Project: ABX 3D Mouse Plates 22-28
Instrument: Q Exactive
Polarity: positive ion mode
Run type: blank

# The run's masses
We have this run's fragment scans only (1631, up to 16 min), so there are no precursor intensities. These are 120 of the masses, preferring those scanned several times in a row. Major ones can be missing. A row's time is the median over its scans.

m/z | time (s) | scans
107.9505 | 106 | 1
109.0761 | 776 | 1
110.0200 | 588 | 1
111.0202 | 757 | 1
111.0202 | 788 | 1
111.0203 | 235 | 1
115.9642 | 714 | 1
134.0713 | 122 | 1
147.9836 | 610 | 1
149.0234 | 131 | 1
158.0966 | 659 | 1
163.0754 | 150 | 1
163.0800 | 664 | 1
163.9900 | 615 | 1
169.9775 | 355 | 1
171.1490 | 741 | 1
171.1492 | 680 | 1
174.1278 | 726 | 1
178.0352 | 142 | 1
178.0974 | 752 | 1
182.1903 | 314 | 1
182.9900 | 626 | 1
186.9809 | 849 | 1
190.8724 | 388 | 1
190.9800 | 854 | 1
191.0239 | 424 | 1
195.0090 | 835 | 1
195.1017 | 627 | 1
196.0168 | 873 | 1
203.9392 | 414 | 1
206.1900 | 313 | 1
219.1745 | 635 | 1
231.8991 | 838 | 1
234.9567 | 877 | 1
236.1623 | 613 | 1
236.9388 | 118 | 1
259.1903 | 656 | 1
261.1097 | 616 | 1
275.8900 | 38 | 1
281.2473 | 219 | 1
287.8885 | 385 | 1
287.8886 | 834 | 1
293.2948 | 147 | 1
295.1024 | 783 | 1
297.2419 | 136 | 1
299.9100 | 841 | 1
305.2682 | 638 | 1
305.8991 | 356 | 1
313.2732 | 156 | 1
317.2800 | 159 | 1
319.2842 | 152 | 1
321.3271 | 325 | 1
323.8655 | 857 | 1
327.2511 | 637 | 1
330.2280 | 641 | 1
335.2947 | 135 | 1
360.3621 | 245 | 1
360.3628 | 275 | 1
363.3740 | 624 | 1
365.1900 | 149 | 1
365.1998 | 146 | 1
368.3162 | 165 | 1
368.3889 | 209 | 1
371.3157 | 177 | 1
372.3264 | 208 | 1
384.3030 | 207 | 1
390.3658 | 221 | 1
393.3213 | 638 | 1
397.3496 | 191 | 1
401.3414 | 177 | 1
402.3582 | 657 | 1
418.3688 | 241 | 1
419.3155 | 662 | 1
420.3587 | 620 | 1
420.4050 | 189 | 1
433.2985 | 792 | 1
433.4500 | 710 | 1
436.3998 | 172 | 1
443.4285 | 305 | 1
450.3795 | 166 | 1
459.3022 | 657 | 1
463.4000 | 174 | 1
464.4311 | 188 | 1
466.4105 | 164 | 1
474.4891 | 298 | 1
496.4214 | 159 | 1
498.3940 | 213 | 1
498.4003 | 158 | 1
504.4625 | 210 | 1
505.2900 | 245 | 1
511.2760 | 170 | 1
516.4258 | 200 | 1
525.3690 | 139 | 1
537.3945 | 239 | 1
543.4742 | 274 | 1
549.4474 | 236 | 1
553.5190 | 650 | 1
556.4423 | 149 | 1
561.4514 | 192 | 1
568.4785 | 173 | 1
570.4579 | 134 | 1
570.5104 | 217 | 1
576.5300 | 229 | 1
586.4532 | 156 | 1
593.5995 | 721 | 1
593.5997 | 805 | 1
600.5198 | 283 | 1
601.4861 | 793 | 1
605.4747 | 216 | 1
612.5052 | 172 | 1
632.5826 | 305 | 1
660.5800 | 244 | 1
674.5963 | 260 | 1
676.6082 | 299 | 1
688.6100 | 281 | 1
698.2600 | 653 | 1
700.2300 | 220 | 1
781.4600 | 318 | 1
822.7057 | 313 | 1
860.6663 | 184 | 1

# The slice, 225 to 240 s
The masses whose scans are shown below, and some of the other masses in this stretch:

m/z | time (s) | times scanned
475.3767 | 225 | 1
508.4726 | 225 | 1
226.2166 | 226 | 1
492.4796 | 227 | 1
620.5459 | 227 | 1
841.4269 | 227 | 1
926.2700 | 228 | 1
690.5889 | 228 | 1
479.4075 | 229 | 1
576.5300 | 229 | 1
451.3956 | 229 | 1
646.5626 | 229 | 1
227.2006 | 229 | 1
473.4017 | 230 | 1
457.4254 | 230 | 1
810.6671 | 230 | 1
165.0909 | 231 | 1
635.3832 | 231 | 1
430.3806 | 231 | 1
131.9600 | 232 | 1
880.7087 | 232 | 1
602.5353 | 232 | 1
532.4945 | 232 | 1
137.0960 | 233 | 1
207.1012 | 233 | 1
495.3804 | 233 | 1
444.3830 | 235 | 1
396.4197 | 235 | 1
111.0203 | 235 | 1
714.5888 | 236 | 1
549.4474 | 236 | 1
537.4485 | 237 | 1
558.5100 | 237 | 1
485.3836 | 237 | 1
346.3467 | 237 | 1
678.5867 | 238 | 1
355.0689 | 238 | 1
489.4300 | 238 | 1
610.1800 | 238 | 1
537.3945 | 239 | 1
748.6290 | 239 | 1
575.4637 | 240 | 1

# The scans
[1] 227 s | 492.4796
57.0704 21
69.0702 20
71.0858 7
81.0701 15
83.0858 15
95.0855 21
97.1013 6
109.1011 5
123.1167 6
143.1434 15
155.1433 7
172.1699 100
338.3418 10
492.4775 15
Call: Fragments with one fitting formula: 172.1699 C10H22NO+, 155.1433 C10H19O+, 143.1434 C9H19O+, 123.1167 C9H15+, 109.1011 C8H13+, 97.1013 C7H13+, 95.0855 C7H11+, 83.0858 C6H11+, 81.0701 C6H9+, 71.0858 C5H11+, 69.0702 C5H9+, 57.0704 C4H9+. Ranked ion formulas (unconfirmed): C32H62NO2+, score 0.50. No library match.

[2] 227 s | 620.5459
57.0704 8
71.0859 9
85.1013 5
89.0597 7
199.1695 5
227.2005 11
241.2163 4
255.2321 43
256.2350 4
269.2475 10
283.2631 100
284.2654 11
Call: Ranked ion formulas (unconfirmed): C35H74NO7+, score 0.56. Top candidate: [M+NH4]+ of C35H70O7. Under C35H74NO7+: fragments: 283.2631 C18H35O2+, 269.2475 C17H33O2+, 255.2321 C16H31O2+, 241.2163 C15H29O2+, 227.2005 C14H27O2+, 199.1695 C12H23O2+, 85.1013 C6H13+, 71.0859 C5H11+, 57.0704 C4H9+. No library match.

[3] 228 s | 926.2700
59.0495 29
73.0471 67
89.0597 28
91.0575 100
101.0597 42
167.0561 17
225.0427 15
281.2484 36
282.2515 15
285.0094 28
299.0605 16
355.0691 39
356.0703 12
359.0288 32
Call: Fragments with one fitting formula: 101.0597 C5H9O2+, 89.0597 C4H9O2+, 59.0495 C3H7O+. Often a marker: 89.0597 (polyethylene glycol unit); isomers are possible. No confident formula. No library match.

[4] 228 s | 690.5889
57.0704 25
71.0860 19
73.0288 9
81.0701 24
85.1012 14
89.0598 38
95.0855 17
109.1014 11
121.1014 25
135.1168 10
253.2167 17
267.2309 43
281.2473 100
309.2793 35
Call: Ranked ion formulas (unconfirmed): C39H80NO8+, score 0.83. Under C39H80NO8+: fragments: 309.2793 C20H37O2+, 281.2473 C18H33O2+, 267.2309 C17H31O2+, 253.2167 C16H29O2+, 135.1168 C10H15+, 121.1014 C9H13+, 109.1014 C8H13+, 95.0855 C7H11+, 85.1012 C6H13+, 81.0701 C6H9+, 73.0288 C3H5O2+, 71.0860 C5H11+, 57.0704 C4H9+. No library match.

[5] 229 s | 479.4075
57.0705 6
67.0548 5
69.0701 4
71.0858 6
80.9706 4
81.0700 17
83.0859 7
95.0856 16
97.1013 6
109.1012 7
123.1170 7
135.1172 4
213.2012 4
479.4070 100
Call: Ion formula probably C28H56NaO4+. This ion alone may not settle the call. Estimated probability 0.88.
Peak assignments:
- m/z 57.0705 C4H9+
- m/z 67.0548 C5H7+
- m/z 69.0701 C5H9+
- m/z 71.0858 C5H11+
- m/z 81.0700 C6H9+
- m/z 83.0859 C6H11+
- m/z 95.0856 C7H11+
- m/z 97.1013 C7H13+
- m/z 109.1012 C8H13+
- m/z 123.1170 C9H15+
- m/z 135.1172 C10H15+
- m/z 479.4070 C28H56NaO4+ (precursor)

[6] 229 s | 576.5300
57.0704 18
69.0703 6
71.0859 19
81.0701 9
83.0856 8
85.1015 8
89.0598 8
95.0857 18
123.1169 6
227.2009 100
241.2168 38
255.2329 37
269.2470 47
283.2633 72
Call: Fragments with one fitting formula: 123.1169 C9H15+, 95.0857 C7H11+, 89.0598 C4H9O2+, 85.1015 C6H13+, 83.0856 C6H11+, 81.0701 C6H9+, 71.0859 C5H11+, 69.0703 C5H9+, 57.0704 C4H9+. No confident formula. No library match.

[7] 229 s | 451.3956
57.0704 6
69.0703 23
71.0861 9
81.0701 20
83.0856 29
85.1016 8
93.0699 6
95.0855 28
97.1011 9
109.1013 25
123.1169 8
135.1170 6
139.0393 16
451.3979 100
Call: Fragments with one fitting formula: 139.0393 C7H7O3+, 135.1170 C10H15+, 123.1169 C9H15+, 109.1013 C8H13+, 97.1011 C7H13+, 95.0855 C7H11+, 93.0699 C7H9+, 85.1016 C6H13+, 83.0856 C6H11+, 81.0701 C6H9+, 71.0861 C5H11+, 69.0703 C5H9+, 57.0704 C4H9+. Ranked ion formulas (unconfirmed): C32H51O+, score 0.14. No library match.

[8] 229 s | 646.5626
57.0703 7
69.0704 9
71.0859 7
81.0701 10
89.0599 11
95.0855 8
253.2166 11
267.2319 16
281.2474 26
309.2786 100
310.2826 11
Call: Ranked ion formulas (unconfirmed): C37H76NO7+, score 0.84. Top candidate: [M+NH4]+ of C37H72O7. Under C37H76NO7+: peaks explained: 309.2786 C20H37O2+, 281.2474 C18H33O2+, 267.2319 C17H31O2+, 253.2166 C16H29O2+, 95.0855 C7H11+, 81.0701 C6H9+, 71.0859 C5H11+, 69.0704 C5H9+, 57.0703 C4H9+. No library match.

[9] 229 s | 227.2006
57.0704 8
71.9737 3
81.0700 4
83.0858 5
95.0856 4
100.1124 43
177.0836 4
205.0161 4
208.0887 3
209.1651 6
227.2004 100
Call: Likely formula C14H26O2 ([M+H]+, ion C14H27O2+).

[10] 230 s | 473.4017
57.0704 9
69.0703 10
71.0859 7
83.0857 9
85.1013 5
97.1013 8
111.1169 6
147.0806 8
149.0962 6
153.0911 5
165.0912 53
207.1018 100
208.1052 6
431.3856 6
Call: [M+H]+ of alpha-TOCHOPHERYL ACETATE (C31H52O3); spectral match. CC(=O)Oc1c(C)c(C)c2c(c1C)CCC(C)(CCCC(C)CCCC(C)CCCC(C)C)O2 Branching and double-bond position are not determined by this spectrum. Class: Lipids and lipid-like molecules > Prenol lipids.
Peak assignments:
- m/z 57.0704 C4H9+
- m/z 69.0703 C5H9+
- m/z 71.0859 C5H11+
- m/z 83.0857 C6H11+
- m/z 85.1013 C6H13+
- m/z 97.1013 C7H13+
- m/z 111.1169 C8H15+
- m/z 147.0806 C10H11O+
- m/z 149.0962 C10H13O+
- m/z 153.0911 C9H13O2+
- m/z 165.0912 C10H13O2+
- m/z 207.1018 C12H15O3+

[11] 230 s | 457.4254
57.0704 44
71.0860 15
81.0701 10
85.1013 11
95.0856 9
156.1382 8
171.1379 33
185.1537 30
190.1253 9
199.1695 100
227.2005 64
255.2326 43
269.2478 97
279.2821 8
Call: Ion formula probably C28H57O4+. Estimated probability 0.90.
Peak assignments:
- m/z 57.0704 C4H9+
- m/z 71.0860 C5H11+
- m/z 81.0701 C6H9+
- m/z 85.1013 C6H13+
- m/z 95.0856 C7H11+
- m/z 171.1379 C10H19O2+
- m/z 185.1537 C11H21O2+
- m/z 199.1695 C12H23O2+
- m/z 227.2005 C14H27O2+
- m/z 255.2326 C16H31O2+
- m/z 269.2478 C17H33O2+

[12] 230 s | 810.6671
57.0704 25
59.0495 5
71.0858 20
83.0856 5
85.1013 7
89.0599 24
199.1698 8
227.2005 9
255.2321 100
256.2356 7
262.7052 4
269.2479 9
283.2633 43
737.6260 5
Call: Fragments with one fitting formula: 89.0599 C4H9O2+, 85.1013 C6H13+, 71.0858 C5H11+, 59.0495 C3H7O+, 57.0704 C4H9+. Often a marker: 89.0599 (polyethylene glycol unit); isomers are possible. No confident formula. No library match.

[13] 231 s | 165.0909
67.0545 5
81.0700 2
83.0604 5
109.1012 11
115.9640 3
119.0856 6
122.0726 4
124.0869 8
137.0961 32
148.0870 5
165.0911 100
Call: Likely formula C10H12O2 ([M+H]+, ion C10H13O2+). Estimated probability 0.80.
Peak assignments:
- m/z 67.0545 C5H7+ loss of C5H6O2
- m/z 81.0700 C6H9+ loss of C4H4O2
- m/z 109.1012 C8H13+ loss of C2O2
- m/z 119.0856 C9H11+ loss of CH2O2
- m/z 122.0726 C8H10O+•
- m/z 137.0961 C9H13O+ loss of CO
- m/z 165.0911 C10H13O2+ (precursor)

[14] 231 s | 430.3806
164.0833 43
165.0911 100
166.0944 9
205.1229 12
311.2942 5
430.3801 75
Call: Ranked ion formulas (unconfirmed): C25H53NO2P+, score 0.15. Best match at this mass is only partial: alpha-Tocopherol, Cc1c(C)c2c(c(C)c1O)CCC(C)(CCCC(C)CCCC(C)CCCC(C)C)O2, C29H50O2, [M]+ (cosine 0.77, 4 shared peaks).

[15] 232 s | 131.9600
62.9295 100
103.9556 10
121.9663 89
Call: Likely inorganic or metal-containing ion. Estimated probability 0.80.

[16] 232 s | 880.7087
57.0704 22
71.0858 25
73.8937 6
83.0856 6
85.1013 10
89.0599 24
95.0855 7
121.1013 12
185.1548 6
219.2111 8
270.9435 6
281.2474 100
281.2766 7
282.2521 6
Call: Fragments with one fitting formula: 121.1013 C9H13+, 95.0855 C7H11+, 89.0599 C4H9O2+, 85.1013 C6H13+, 83.0856 C6H11+, 71.0858 C5H11+, 57.0704 C4H9+. Often a marker: 89.0599 (polyethylene glycol unit); isomers are possible. No confident formula. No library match.

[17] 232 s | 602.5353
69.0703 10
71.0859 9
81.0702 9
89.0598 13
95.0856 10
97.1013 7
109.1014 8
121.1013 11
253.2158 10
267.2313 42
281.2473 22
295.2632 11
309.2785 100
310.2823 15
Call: Ranked ion formulas (unconfirmed): C35H72NO6+, score 0.89. Top candidate: [M+NH4]+ of C35H68O6. Under C35H72NO6+: assigned ions: 309.2785 C20H37O2+, 295.2632 C19H35O2+, 281.2473 C18H33O2+, 267.2313 C17H31O2+, 253.2158 C16H29O2+, 121.1013 C9H13+, 109.1014 C8H13+, 97.1013 C7H13+, 95.0856 C7H11+, 81.0702 C6H9+, 71.0859 C5H11+, 69.0703 C5H9+. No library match.

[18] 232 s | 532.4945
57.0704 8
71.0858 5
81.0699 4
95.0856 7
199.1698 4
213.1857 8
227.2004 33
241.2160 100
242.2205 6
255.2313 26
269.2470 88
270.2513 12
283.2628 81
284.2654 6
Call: Ranked ion formulas (unconfirmed): C31H66NO5+, score 0.85. Top candidate: [M+NH4]+ of C31H62O5. Under C31H66NO5+: fragment formulas: 283.2628 C18H35O2+, 269.2470 C17H33O2+, 255.2313 C16H31O2+, 241.2160 C15H29O2+, 227.2004 C14H27O2+, 213.1857 C13H25O2+, 199.1698 C12H23O2+, 95.0856 C7H11+, 81.0699 C6H9+, 71.0858 C5H11+, 57.0704 C4H9+. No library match.

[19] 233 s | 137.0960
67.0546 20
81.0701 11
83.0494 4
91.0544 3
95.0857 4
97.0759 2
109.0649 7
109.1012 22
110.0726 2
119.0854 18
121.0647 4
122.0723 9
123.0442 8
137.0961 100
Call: The ion is C9H13O+. Estimated probability 1.00.
Peak assignments:
- m/z 67.0546 C5H7+ loss of C4H6O
- m/z 81.0701 C6H9+ loss of C3H4O
- m/z 83.0494 C5H7O+ loss of C4H6
- m/z 91.0544 C7H7+ loss of C2H6O
- m/z 95.0857 C7H11+ loss of C2H2O
- m/z 109.0649 C7H9O+ loss of C2H4
- m/z 109.1012 C8H13+ loss of CO
- m/z 119.0854 C9H11+ loss of H2O
- m/z 121.0647 C8H9O+ loss of CH4
- m/z 122.0723 C8H10O+•
- m/z 137.0961 C9H13O+ (precursor)

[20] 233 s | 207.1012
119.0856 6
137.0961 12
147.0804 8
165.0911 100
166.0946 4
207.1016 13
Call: The ion is C12H15O3+. Estimated probability 1.00.
Peak assignments:
- m/z 119.0856 C9H11+ loss of C3H4O3
- m/z 137.0961 C9H13O+ loss of C3H2O2
- m/z 147.0804 C10H11O+ loss of C2H4O2
- m/z 165.0911 C10H13O2+ loss of C2H2O
- m/z 207.1016 C12H15O3+ (precursor)

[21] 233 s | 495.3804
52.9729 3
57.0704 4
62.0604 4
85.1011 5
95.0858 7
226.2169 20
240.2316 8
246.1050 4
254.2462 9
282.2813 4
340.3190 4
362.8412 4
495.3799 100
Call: Ion formula probably C28H56KO4+. This ion alone may not settle the call.

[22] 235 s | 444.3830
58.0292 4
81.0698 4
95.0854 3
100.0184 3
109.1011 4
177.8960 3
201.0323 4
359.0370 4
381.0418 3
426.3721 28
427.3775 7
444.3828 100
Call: The ion is C29H50NO2+. Estimated probability 0.99.
Peak assignments:
- m/z 58.0292 C2H4NO+
- m/z 81.0698 C6H9+
- m/z 95.0854 C7H11+
- m/z 109.1011 C8H13+
- m/z 426.3721 C29H48NO+ loss of H2O
- m/z 444.3828 C29H50NO2+ (precursor)

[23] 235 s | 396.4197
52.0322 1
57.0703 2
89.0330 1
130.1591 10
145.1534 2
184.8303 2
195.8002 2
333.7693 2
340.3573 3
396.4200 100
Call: The ion is C26H54NO+. Estimated probability 0.97.
Peak assignments:
- m/z 57.0703 C4H9+
- m/z 130.1591 C8H20N+
- m/z 340.3573 C22H46NO+ loss of C4H8
- m/z 396.4200 C26H54NO+ (precursor)
Candidates for C26H53NO [M+H]+, with the chance of each:
- N,N-dibutyloctadecanamide, CCCCCCCCCCCCCCCCCC(=O)N(CCCC)CCCC 0.46
- N,N-bis(2-methylpropyl)octadecanamide, CCCCCCCCCCCCCCCCCC(=O)N(CC(C)C)CC(C)C 0.08
- N-(2-ethylhexyl)-7-methyl-2-(3-methylhexyl)decanamide, CCCCC(CC)CNC(=O)C(CCCCC(C)CCC)CCC(C)CCC 0.06
- 16-methyl-N-octylheptadecanamide, CCCCCCCCNC(=O)CCCCCCCCCCCCCCC(C)C 0.04
- something else 0.36

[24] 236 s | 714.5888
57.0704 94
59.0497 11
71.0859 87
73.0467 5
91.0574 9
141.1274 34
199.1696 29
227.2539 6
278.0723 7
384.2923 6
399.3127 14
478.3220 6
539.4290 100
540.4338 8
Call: Ion formula probably C41H80NO8+. Estimated probability 0.79.
Peak assignments:
- m/z 57.0704 C4H9+
- m/z 59.0497 C3H7O+
- m/z 71.0859 C5H11+
- m/z 141.1274 C9H17O+
- m/z 199.1696 C12H23O2+
- m/z 399.3127 C23H43O5+
- m/z 539.4290 C32H59O6+
Candidates for C41H76O8 [M+NH4]+, with the chance of each:
- [3-nonanoyloxy-2,2-bis(nonanoyloxymethyl)propyl] nonanoate, CCCCCCCCC(=O)OCC(COC(=O)CCCCCCCC)(COC(=O)CCCCCCCC)COC(=O)CCCCCCCC 0.16
- CC(C)CCCCCC(=O)OCC(COC(=O)CCCCCC(C)C)(COC(=O)CCCCCC(C)C)COC(=O)CCCCCC(C)C 0.11
- CC(C)CCCCC(CC(CC(CCCCC(C)C)C(=O)O)(CC(CCCCC(C)C)C(=O)O)CC(CCCCC(C)C)C(=O)O)C(=O)O 0.03
- something else 0.70

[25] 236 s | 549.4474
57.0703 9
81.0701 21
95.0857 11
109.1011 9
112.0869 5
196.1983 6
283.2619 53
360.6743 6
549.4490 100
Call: Fragments with one fitting formula: 112.0869 C5H10N3+, 109.1011 C8H13+, 95.0857 C7H11+, 81.0701 C6H9+, 57.0703 C4H9+. No confident formula. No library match.

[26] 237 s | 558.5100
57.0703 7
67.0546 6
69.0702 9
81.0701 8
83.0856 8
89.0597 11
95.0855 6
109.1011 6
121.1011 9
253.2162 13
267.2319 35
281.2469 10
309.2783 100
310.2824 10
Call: Ranked ion formulas (unconfirmed): C33H68NO5+, score 0.56. Top candidate: [M+NH4]+ of C33H64O5. Under C33H68NO5+: fragments: 281.2469 C18H33O2+, 267.2319 C17H31O2+, 253.2162 C16H29O2+, 121.1011 C9H13+, 109.1011 C8H13+, 95.0855 C7H11+, 83.0856 C6H11+, 81.0701 C6H9+, 69.0702 C5H9+, 67.0546 C5H7+, 57.0703 C4H9+. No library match.

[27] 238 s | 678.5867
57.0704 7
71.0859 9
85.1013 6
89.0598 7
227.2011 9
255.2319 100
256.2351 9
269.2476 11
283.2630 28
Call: Ranked ion formulas (unconfirmed): C38H80NO8+, score 0.73. Under C38H80NO8+: assigned product ions: 283.2630 C18H35O2+, 269.2476 C17H33O2+, 255.2319 C16H31O2+, 227.2011 C14H27O2+, 85.1013 C6H13+, 71.0859 C5H11+, 57.0704 C4H9+. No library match.

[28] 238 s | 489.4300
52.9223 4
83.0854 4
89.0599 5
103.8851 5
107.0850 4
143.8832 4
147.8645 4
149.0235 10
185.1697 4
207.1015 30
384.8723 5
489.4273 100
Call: Fragments with one fitting formula: 107.0850 C8H11+, 89.0599 C4H9O2+, 83.0854 C6H11+. Often a marker: 89.0599 (polyethylene glycol unit); isomers are possible. No confident formula. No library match.

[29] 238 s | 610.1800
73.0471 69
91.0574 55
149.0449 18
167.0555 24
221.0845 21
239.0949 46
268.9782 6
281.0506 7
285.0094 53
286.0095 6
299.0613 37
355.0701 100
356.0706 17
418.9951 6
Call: Likely siloxane background ion. Estimated probability 0.95.

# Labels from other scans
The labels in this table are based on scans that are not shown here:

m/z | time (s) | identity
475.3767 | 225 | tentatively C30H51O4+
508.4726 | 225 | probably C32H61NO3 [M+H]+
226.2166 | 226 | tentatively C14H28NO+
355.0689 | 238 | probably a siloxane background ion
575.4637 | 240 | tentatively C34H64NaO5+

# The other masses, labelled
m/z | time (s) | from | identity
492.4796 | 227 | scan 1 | unknown
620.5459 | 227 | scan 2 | unknown
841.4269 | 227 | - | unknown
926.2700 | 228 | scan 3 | unknown
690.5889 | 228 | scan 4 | unknown
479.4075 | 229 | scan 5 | tentatively C28H56NaO4+
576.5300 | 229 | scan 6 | unknown
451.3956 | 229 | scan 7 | unknown
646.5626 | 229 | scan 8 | unknown
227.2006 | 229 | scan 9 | probably C14H26O2 [M+H]+
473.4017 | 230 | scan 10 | putatively alpha-TOCHOPHERYL ACETATE or an isomer, C31H52O3 [M+H]+
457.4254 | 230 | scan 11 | tentatively C28H57O4+
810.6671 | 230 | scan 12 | unknown
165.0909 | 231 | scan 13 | probably C10H12O2 [M+H]+
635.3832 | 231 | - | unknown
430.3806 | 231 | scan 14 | unknown
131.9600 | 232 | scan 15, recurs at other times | probably an inorganic or metal-containing ion (perhaps background, or a peak's tail)
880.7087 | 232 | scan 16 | unknown
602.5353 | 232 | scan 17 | unknown
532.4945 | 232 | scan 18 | unknown
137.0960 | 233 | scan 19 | C9H13O+
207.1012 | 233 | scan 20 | C12H15O3+
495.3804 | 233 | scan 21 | tentatively C28H56KO4+
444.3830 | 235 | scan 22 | C29H50NO2+
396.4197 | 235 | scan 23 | C26H54NO+
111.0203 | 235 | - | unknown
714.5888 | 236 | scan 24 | tentatively C41H80NO8+
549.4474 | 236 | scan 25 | unknown
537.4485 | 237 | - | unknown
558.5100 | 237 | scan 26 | unknown
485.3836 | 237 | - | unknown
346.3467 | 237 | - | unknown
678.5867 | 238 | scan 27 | unknown
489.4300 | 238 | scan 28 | unknown
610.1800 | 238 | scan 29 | probably a siloxane background ion
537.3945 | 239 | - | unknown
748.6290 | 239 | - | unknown